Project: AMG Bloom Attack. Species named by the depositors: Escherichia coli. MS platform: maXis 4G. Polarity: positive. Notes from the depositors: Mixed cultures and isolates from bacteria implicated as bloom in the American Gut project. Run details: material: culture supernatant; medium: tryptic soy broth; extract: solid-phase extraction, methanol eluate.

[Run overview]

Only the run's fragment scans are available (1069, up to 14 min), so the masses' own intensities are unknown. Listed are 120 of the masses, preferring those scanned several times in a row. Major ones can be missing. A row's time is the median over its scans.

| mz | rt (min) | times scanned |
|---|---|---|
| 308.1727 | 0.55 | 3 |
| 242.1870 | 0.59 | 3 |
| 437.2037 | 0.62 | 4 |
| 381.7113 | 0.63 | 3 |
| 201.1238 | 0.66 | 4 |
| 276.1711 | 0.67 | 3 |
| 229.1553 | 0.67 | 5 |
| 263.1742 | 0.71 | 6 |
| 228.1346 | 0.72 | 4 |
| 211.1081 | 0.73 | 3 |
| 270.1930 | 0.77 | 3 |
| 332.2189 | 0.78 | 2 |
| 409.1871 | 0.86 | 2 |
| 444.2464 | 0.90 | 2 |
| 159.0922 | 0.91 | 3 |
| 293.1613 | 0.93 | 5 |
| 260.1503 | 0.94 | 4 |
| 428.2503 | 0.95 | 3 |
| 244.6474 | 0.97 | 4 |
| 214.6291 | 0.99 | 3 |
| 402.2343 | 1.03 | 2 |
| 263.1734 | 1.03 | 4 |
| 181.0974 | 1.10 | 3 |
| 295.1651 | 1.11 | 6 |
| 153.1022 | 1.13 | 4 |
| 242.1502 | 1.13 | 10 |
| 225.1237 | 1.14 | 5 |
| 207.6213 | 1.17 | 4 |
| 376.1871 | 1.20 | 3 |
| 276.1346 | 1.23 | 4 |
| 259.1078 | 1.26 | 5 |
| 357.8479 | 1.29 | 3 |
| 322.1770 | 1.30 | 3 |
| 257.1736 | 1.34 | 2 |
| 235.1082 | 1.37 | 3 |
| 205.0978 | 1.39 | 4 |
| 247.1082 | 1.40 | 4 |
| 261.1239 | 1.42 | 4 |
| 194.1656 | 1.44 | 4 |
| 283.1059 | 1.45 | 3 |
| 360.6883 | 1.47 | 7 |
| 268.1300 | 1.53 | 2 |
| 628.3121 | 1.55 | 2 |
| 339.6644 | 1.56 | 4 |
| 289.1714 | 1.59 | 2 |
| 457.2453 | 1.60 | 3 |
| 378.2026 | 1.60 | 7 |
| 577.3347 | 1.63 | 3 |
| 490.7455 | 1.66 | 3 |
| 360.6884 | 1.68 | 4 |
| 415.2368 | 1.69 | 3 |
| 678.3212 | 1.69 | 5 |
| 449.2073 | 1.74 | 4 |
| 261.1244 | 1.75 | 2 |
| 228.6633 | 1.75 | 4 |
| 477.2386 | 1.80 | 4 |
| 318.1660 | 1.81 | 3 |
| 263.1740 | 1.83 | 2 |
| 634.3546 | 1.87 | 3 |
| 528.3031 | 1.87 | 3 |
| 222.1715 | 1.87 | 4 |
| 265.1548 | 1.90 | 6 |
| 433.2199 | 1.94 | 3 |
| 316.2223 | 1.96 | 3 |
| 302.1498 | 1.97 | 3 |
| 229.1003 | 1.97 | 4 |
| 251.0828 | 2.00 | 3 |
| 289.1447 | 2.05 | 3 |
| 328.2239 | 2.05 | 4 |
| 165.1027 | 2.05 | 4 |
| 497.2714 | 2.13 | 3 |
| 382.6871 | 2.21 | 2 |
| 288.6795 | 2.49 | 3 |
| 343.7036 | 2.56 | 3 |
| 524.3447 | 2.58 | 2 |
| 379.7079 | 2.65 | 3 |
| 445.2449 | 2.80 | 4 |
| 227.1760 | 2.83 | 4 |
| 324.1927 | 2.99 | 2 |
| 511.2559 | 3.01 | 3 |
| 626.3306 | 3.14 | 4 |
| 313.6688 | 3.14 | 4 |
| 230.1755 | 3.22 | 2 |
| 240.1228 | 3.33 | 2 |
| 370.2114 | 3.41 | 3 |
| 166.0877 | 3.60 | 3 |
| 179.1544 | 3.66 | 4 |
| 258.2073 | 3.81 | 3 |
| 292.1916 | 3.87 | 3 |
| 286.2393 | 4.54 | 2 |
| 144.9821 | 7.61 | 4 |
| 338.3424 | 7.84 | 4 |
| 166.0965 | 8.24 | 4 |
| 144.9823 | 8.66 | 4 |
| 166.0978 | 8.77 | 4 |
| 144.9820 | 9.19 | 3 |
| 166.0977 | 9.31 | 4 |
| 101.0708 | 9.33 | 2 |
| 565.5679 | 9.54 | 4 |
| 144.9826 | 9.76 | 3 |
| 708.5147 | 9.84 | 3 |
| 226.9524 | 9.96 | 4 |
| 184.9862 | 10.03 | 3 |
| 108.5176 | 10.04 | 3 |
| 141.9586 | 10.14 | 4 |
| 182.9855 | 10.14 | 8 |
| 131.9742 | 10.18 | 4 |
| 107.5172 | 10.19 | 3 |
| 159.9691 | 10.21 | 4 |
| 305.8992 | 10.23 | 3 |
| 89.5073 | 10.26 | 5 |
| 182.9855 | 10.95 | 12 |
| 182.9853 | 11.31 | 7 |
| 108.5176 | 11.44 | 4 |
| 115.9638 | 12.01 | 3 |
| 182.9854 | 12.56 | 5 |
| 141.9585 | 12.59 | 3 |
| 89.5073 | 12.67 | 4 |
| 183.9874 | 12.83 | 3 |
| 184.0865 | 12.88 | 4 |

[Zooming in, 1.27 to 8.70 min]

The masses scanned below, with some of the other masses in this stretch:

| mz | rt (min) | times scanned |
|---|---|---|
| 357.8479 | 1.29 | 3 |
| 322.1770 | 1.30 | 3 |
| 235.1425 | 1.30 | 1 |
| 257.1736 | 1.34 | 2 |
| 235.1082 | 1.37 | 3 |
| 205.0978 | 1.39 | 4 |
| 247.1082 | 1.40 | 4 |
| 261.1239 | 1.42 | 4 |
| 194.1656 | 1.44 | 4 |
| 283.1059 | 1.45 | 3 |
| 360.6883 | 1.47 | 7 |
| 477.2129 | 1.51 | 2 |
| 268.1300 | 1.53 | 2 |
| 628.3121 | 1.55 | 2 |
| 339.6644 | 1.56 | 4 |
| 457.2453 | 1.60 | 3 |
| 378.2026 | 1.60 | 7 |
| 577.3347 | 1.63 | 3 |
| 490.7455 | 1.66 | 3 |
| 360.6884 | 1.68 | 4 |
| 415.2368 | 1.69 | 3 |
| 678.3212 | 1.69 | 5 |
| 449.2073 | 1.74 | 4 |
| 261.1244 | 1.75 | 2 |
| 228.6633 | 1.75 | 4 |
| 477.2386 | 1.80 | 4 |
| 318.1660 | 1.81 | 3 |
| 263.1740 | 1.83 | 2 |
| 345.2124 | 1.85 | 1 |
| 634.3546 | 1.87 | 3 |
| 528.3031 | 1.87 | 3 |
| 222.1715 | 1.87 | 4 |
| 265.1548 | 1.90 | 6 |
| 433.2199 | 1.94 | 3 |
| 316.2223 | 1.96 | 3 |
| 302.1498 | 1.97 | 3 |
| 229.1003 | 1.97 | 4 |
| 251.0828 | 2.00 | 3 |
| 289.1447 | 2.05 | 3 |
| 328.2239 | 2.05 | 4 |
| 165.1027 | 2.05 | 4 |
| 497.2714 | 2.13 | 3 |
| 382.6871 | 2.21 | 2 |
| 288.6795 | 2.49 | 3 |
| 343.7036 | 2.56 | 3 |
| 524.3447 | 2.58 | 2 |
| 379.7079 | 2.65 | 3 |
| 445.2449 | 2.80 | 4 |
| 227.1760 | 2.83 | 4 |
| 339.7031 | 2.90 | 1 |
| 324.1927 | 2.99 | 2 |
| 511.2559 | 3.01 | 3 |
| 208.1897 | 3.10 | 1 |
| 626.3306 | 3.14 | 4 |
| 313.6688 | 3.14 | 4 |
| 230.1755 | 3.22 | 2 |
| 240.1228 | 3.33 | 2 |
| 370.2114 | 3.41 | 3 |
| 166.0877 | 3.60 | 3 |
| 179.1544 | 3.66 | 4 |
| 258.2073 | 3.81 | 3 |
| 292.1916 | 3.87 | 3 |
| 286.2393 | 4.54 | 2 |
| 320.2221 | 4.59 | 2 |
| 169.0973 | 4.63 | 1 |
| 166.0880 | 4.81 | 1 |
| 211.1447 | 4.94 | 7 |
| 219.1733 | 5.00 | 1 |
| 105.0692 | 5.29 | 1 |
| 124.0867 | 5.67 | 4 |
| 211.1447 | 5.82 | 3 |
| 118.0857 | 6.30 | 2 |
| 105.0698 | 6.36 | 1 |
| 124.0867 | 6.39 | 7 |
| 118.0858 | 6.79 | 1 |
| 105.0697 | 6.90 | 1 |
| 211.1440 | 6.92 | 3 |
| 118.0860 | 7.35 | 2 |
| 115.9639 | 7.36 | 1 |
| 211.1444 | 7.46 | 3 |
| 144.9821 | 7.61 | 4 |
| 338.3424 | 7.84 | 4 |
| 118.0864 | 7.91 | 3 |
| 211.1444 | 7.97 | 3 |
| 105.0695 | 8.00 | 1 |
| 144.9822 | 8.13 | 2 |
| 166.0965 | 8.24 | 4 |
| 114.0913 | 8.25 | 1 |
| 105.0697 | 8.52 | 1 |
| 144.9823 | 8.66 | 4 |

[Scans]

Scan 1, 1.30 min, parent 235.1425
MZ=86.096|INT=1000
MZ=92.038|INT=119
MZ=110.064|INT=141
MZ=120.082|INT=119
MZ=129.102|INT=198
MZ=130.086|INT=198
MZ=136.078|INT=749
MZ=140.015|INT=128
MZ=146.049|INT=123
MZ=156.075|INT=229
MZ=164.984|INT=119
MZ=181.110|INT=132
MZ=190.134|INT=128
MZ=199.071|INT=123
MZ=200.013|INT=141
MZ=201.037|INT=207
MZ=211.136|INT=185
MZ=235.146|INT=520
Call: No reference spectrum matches. No formula scored well. Losses from the precursor: 3 H2O to 181.110. Small ions: 86.096 C5H12N+. Often a marker: 86.096 (leucine or isoleucine immonium); isomers are possible.

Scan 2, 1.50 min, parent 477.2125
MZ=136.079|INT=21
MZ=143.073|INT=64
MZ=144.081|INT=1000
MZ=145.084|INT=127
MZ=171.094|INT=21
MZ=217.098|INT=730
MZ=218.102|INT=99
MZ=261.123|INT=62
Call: Tentative composition C26H29N4O5+.
Fragment ions: m/z 261.123 C14H17N2O3+ | m/z 217.098 C12H13N2O2+ | m/z 144.081 C10H10N+

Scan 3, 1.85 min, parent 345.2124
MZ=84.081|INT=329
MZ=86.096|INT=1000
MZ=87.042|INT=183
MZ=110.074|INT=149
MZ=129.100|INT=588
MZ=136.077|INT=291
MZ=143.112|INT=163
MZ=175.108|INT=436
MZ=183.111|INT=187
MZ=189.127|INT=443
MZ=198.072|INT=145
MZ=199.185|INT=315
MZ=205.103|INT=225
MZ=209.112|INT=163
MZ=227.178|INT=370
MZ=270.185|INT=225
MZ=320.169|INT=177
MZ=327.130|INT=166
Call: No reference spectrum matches. No formula scored well. Small ions: 86.096 C5H12N+, 84.081 C5H10N+. Often a marker: 86.096 (leucine or isoleucine immonium), 84.081 (lysine or pipecolate immonium); isomers are possible.

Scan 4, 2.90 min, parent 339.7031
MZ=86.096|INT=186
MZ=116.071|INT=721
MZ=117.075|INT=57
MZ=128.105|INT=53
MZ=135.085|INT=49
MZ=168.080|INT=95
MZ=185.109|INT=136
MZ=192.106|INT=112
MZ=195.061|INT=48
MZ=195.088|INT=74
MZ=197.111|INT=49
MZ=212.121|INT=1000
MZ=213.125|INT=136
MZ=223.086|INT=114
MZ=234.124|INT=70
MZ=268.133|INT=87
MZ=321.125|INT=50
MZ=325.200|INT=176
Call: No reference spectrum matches. No formula scored well. Small ions: 116.071 C5H10NO2+, 86.096 C5H12N+. Often a marker: 86.096 (leucine or isoleucine immonium); isomers are possible.

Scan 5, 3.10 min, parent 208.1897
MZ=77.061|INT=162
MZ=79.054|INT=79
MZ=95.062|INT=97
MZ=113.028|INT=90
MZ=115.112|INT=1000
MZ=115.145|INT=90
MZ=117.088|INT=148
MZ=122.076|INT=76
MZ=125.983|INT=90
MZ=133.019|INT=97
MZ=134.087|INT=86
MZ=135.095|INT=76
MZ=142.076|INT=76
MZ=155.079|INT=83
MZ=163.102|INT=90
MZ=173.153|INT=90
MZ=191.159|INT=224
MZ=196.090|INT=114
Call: Ion C10H26NO3+, likely [M+NH4]+ of C10H22O3; structure open. This scan alone may not settle the call.
Candidates for C10H22O3 [M+NH4]+, with the chance of each: 1-(1-butoxypropan-2-yloxy)propan-2-ol, CCCCOCC(C)OCC(C)O (12%) | none of these (88%)
Fragment ions: m/z 173.153 C10H21O2+ loss of H2O + NH3 | m/z 115.112 C7H15O+ | m/z 79.054 C6H7+ | m/z 77.061 C3H9O2+ loss of C7H17NO

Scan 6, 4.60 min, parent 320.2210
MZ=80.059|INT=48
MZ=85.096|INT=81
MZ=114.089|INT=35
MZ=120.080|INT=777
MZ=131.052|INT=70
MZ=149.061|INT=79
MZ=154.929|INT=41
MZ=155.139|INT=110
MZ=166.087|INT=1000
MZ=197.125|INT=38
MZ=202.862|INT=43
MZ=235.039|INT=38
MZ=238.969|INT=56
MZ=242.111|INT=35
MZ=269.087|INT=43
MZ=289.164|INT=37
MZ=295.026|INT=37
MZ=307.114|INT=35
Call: Ion C19H30NO3+, likely [M+H]+ of C19H29NO3; structure open. This scan alone may not settle the call.
Candidates for C19H29NO3 [M+H]+, with the chance of each: Phe-C10:0, CCCCCCCCCC(=O)NC(Cc1ccccc1)C(=O)O (21%) | 2-(3,7-dimethyloctanoylamino)-3-phenylpropanoic acid, CC(C)CCCC(C)CC(=O)NC(Cc1ccccc1)C(=O)O (13%) | none of these (66%)
Fragment ions: m/z 166.087 C9H12NO2+ loss of C10H18O | m/z 149.061 C9H9O2+ loss of C10H21NO | m/z 120.080 C8H10N+

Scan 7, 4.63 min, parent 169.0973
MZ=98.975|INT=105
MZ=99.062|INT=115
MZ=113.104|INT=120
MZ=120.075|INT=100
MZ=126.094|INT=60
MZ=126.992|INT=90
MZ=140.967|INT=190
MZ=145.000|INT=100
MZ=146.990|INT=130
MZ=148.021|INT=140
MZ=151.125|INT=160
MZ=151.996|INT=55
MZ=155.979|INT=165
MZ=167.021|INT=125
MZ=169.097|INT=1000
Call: Tentative composition C8H13N2O2+. This scan alone may not settle the call. Much of the strong signal is not assigned to this ion.

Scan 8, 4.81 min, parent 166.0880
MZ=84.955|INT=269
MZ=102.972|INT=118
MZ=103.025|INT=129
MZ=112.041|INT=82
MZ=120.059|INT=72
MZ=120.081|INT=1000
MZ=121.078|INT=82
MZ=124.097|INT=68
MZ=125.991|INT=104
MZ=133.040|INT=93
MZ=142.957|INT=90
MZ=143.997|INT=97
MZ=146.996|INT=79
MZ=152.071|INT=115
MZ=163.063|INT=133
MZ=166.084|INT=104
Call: Tentative composition C9H12NO2+. This scan alone may not settle the call.
Candidates, with the chance of each: Phenylalanine, NC(Cc1ccccc1)C(=O)O as [M+H]+ (14%) | Cinnamic acid, O=C(O)C=Cc1ccccc1 as [M+NH4]+ (8%) | none of these (78%)
Fragment ions: m/z 152.071 C8H10NO2+ loss of CH2 | m/z 120.081 C8H10N+ loss of CH2O2 | m/z 112.041 C5H6NO2+ loss of C4H6

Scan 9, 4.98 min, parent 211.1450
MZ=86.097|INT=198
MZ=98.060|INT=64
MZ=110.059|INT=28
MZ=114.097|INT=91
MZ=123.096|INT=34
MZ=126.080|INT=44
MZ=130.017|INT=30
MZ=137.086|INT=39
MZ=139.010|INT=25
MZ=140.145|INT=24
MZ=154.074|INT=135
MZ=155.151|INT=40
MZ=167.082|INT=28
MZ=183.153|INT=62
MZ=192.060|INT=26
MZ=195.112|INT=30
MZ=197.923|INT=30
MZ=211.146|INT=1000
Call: Tentative composition C11H19N2O2+. Class: Carboxylic acids and derivatives.
Candidates for C11H18N2O2 [M+H]+, with the chance of each: Cyclo(proline-leucine), CC(C)CC1NC(=O)C2CCCN2C1=O (22%) | CCCCC1NC(=O)C2CCCN2C1=O (3%) | none of these (75%)
Fragment ions: m/z 211.146 precursor | m/z 195.112 C10H15N2O2+ loss of CH4 | m/z 167.082 C8H11N2O2+ loss of C3H8 | m/z 110.059 C6H8NO+ loss of C5H11NO | m/z 98.060 C5H8NO+ loss of C6H11NO | m/z 86.097 C5H12N+ loss of C6H7NO2

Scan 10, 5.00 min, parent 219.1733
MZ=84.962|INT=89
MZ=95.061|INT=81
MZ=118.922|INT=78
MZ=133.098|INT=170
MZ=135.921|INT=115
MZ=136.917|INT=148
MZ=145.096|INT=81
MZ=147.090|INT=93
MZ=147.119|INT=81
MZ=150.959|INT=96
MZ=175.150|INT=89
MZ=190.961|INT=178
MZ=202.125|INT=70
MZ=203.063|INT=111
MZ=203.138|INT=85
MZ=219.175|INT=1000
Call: Tentative composition C15H23O+. This scan alone may not settle the call.

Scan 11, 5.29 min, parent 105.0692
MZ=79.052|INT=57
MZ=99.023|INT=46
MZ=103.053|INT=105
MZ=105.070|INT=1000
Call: The ion is C8H9+. This scan alone may not settle the call.

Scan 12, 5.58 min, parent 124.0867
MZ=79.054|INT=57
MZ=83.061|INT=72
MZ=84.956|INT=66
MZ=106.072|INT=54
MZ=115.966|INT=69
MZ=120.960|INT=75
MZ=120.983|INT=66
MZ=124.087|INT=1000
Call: Tentative composition C6H10N3+.

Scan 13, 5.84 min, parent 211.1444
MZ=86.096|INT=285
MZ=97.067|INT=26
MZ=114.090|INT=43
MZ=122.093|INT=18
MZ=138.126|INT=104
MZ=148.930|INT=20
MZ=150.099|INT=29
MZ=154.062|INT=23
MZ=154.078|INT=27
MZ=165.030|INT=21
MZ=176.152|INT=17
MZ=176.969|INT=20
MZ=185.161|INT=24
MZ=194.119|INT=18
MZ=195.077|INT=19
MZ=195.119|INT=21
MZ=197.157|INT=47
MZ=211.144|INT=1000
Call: Ion C11H19N2O2+, likely [M+H]+ of C11H18N2O2; structure open.
Candidates for C11H18N2O2 [M+H]+, with the chance of each: Cyclo(proline-leucine), CC(C)CC1NC(=O)C2CCCN2C1=O (22%) | none of these (78%)
Fragment ions: m/z 211.144 precursor | m/z 194.119 C11H16NO2+ loss of NH3 | m/z 138.126 C9H16N+ loss of C2H3NO2 | m/z 114.090 C6H12NO+ loss of C5H7NO | m/z 86.096 C5H12N+ loss of C6H7NO2

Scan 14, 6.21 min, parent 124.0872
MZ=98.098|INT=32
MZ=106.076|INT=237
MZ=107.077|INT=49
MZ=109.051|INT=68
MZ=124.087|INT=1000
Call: Tentative composition C6H10N3+.

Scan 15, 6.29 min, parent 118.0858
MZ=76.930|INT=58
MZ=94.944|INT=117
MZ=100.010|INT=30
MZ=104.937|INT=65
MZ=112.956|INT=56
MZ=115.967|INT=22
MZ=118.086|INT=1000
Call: Tentative composition C5H12NO2+. This scan alone may not settle the call.

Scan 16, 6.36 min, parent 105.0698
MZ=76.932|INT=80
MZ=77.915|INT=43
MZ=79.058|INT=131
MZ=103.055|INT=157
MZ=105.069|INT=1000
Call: The ion is C8H9+. This scan alone may not settle the call.

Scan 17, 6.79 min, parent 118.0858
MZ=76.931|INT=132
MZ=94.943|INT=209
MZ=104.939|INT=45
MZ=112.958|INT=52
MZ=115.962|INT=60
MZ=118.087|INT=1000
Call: The ion is C5H12NO2+. This scan alone may not settle the call.

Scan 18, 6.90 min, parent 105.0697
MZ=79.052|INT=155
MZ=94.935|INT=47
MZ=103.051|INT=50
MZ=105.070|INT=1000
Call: The ion is C8H9+. This scan alone may not settle the call.

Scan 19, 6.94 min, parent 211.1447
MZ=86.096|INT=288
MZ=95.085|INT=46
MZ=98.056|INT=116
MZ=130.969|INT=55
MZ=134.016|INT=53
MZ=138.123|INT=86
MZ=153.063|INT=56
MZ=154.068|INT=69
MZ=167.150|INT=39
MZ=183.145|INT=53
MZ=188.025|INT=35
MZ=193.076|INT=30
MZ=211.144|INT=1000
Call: Ion C11H19N2O2+, likely [M+H]+ of C11H18N2O2; structure open.

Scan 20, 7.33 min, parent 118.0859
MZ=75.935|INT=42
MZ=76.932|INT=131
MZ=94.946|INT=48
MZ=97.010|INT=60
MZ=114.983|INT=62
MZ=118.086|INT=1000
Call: Tentative composition C5H12NO2+.

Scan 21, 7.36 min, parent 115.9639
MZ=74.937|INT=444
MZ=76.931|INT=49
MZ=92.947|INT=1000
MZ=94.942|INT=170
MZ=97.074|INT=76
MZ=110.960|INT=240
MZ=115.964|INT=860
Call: Likely inorganic or metal-containing ion.

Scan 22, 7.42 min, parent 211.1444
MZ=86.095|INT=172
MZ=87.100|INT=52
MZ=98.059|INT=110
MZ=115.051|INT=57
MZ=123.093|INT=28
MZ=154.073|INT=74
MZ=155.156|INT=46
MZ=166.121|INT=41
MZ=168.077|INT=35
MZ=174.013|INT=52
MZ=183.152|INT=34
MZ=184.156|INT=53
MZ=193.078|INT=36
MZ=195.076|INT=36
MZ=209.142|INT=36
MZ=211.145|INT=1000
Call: Ion C11H19N2O2+, likely [M+H]+ of C11H18N2O2; structure open.
Candidates for C11H18N2O2 [M+H]+, with the chance of each: Cyclo(proline-leucine), CC(C)CC1NC(=O)C2CCCN2C1=O (10%) | none of these (90%)
Fragment ions: m/z 211.145 precursor | m/z 166.121 C10H16NO+ loss of CH3NO | m/z 123.093 C7H11N2+ loss of C4H8O2 | m/z 115.051 C4H7N2O2+ loss of C7H12 | m/z 98.059 C5H8NO+ loss of C6H11NO | m/z 86.095 C5H12N+ loss of C6H7NO2

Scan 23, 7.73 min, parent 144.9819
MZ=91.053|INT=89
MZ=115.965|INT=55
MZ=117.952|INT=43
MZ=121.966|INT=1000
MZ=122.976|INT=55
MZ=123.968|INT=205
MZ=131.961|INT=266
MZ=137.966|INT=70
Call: Likely inorganic or metal-containing ion.

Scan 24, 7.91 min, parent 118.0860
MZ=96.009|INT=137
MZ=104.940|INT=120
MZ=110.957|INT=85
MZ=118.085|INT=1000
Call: Tentative composition C5H12NO2+.

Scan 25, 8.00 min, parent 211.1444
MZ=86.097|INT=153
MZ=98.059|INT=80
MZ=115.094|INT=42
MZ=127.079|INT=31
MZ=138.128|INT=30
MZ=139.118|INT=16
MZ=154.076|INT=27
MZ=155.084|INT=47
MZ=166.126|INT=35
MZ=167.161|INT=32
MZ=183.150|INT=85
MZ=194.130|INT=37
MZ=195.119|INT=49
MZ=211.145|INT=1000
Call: Tentatively Cyclo(proline-leucine), CC(C)CC1NC(=O)C2CCCN2C1=O or a related isomer (C11H18N2O2, [M+H]+).
Candidates for C11H18N2O2 [M+H]+, with the chance of each: Cyclo(proline-leucine), CC(C)CC1NC(=O)C2CCCN2C1=O (34%) | CCCCC1NC(=O)C2CCCN2C1=O (14%) | none of these (52%)
Fragment ions: m/z 211.145 precursor | m/z 183.150 C10H19N2O+ loss of CO | m/z 138.128 C9H16N+ loss of C2H3NO2 | m/z 98.059 C5H8NO+ loss of C6H11NO | m/z 86.097 C5H12N+ loss of C6H7NO2

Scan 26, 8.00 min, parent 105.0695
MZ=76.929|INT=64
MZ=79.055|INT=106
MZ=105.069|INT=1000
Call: The ion is C8H9+. This scan alone may not settle the call.
Fragment ions: m/z 105.069 precursor | m/z 79.055 C6H7+ loss of C2H2

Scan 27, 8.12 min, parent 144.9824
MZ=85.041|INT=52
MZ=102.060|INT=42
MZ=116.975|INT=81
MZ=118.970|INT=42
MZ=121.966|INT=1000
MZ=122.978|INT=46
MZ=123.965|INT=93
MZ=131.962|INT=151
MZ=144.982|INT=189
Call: Tentative composition C5H2N2NaS+. This scan alone may not settle the call. Much of the strong signal is not assigned to this ion.

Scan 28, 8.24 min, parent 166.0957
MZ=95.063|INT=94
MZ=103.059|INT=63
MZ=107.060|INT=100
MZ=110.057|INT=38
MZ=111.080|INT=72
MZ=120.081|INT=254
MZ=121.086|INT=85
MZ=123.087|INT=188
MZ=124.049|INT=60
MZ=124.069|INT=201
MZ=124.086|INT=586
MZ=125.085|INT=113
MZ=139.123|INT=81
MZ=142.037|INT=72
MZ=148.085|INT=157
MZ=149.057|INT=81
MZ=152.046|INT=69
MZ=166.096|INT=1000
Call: Tentative composition C8H12N3O+. This scan alone may not settle the call.

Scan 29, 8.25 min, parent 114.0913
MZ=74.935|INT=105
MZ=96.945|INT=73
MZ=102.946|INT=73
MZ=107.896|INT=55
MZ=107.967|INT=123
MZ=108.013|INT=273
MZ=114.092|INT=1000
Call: Tentative composition C6H12NO+.

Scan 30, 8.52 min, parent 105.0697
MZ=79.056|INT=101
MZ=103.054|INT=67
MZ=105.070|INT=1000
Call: The ion is C8H9+. This scan alone may not settle the call.

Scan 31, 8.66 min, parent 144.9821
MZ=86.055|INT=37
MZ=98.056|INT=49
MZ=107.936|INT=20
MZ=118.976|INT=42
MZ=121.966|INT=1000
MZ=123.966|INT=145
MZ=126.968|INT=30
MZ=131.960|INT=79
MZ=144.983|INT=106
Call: Likely inorganic or metal-containing ion.

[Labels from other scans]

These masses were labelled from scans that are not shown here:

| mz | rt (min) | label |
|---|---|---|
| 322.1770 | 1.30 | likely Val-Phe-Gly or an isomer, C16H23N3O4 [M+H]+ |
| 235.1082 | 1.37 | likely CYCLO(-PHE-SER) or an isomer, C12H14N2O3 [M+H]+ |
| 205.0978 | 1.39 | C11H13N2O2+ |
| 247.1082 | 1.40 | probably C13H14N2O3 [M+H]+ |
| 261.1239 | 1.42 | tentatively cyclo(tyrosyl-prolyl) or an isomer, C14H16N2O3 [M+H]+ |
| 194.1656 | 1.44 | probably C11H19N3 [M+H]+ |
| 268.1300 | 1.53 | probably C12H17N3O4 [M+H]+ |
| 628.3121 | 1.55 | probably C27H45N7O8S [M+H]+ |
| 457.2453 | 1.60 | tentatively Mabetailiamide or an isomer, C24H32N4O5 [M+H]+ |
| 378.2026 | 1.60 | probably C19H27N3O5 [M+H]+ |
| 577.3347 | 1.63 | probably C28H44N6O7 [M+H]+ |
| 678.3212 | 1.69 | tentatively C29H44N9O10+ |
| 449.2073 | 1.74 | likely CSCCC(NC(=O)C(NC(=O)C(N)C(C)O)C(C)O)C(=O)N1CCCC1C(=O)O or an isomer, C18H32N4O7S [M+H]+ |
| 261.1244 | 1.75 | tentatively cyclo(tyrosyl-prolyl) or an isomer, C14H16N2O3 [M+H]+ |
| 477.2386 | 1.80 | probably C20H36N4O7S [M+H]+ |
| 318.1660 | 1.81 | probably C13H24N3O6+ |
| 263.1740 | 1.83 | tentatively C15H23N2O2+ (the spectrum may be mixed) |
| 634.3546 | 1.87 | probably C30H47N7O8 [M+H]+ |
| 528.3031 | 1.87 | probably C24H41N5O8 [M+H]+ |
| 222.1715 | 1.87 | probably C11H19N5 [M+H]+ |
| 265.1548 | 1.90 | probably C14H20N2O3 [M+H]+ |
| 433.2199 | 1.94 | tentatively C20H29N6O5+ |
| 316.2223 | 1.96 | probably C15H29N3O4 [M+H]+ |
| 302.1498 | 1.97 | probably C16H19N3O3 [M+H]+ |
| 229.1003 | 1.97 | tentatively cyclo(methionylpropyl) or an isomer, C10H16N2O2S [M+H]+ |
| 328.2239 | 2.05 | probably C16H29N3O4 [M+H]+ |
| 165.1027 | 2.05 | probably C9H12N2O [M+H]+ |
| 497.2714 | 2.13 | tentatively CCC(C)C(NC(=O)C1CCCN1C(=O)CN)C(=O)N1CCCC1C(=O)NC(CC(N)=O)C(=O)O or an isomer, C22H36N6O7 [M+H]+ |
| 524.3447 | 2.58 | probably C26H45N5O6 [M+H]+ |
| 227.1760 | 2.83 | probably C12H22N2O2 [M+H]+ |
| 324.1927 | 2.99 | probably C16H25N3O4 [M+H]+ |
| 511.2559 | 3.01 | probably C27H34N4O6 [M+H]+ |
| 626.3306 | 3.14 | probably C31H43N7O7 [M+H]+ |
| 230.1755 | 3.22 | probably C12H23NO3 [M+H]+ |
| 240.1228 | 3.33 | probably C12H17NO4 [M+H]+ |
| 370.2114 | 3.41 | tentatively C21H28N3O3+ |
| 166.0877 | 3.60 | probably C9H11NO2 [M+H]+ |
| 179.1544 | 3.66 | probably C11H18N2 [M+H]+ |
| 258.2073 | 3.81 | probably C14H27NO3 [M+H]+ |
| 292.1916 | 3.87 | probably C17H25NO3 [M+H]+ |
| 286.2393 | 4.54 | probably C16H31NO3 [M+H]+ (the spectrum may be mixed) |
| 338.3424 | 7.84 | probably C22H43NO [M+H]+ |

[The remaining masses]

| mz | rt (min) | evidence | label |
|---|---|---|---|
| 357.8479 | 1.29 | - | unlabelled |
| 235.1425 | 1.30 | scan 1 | unlabelled |
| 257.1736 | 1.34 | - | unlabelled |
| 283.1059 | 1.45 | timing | probably [M+Na]+ of the molecule that gives 261.1239 (tentatively cyclo(tyrosyl-prolyl) or an isomer) |
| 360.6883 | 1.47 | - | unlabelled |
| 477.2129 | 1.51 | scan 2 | tentatively C26H29N4O5+ |
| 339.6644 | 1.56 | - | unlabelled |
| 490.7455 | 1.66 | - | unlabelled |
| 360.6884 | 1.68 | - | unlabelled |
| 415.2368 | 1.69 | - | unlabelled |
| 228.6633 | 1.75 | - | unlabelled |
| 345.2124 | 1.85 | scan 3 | unlabelled |
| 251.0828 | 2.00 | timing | probably [M+Na]+ of the molecule that gives 229.1003 (tentatively cyclo(methionylpropyl) or an isomer) |
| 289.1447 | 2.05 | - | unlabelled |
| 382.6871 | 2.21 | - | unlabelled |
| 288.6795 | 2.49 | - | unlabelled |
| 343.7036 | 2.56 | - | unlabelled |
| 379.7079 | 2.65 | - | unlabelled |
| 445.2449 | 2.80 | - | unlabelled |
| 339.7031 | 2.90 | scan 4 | unlabelled |
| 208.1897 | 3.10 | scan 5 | probably C10H22O3 [M+NH4]+ |
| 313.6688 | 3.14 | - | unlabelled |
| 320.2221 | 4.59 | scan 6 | probably C19H29NO3 [M+H]+ |
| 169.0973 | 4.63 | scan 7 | tentatively C8H13N2O2+ (the spectrum may be mixed) |
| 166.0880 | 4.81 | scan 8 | tentatively C9H12NO2+ |
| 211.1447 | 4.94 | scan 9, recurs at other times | tentatively C11H19N2O2+ (perhaps background, or a peak's tail) |
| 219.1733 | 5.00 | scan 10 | tentatively C15H23O+ |
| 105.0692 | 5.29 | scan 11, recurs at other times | probably C8H9+ (perhaps background, or a peak's tail) |
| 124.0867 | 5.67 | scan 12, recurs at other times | tentatively C6H10N3+ (perhaps background, or a peak's tail) |
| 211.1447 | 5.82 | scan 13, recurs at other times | probably C11H18N2O2 [M+H]+ (perhaps background, or a peak's tail) |
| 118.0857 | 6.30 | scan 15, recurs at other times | tentatively C5H12NO2+ (perhaps background, or a peak's tail) |
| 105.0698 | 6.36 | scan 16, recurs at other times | probably C8H9+ (perhaps background, or a peak's tail) |
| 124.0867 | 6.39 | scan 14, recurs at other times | tentatively C6H10N3+ (perhaps background, or a peak's tail) |
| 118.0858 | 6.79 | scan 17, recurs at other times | probably C5H12NO2+ (perhaps background, or a peak's tail) |
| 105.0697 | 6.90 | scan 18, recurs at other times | probably C8H9+ (perhaps background, or a peak's tail) |
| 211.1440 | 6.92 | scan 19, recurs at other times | probably C11H18N2O2 [M+H]+ (perhaps background, or a peak's tail) |
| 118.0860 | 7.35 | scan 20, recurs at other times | tentatively C5H12NO2+ (perhaps background, or a peak's tail) |
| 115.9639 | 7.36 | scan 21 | probably an inorganic or metal-containing ion |
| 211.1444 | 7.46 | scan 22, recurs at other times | probably C11H18N2O2 [M+H]+ (perhaps background, or a peak's tail) |
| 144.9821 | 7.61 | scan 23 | probably an inorganic or metal-containing ion |
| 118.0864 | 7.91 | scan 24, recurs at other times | tentatively C5H12NO2+ (perhaps background, or a peak's tail) |
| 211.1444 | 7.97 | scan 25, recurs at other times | tentatively Cyclo(proline-leucine) or an isomer, C11H18N2O2 [M+H]+ (perhaps background, or a peak's tail) |
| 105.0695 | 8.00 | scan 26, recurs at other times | probably C8H9+ (perhaps background, or a peak's tail) |
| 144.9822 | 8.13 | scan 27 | tentatively C5H2N2NaS+ (the spectrum may be mixed) |
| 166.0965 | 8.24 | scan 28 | tentatively C8H12N3O+ |
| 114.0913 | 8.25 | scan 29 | tentatively C6H12NO+ |
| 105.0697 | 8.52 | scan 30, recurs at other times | probably C8H9+ (perhaps background, or a peak's tail) |
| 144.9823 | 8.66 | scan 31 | probably an inorganic or metal-containing ion |

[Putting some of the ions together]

- At 1.42 min, 2 masses probably come from one molecule, tentatively cyclo(tyrosyl-prolyl) or an isomer (C14H16N2O3): 261.1239 [M+H]+ and 283.1059 [M+Na]+.
- At 1.97 min, 2 masses probably come from one molecule, tentatively cyclo(methionylpropyl) or an isomer (C10H16N2O2S): 229.1003 [M+H]+ and 251.0828 [M+Na]+.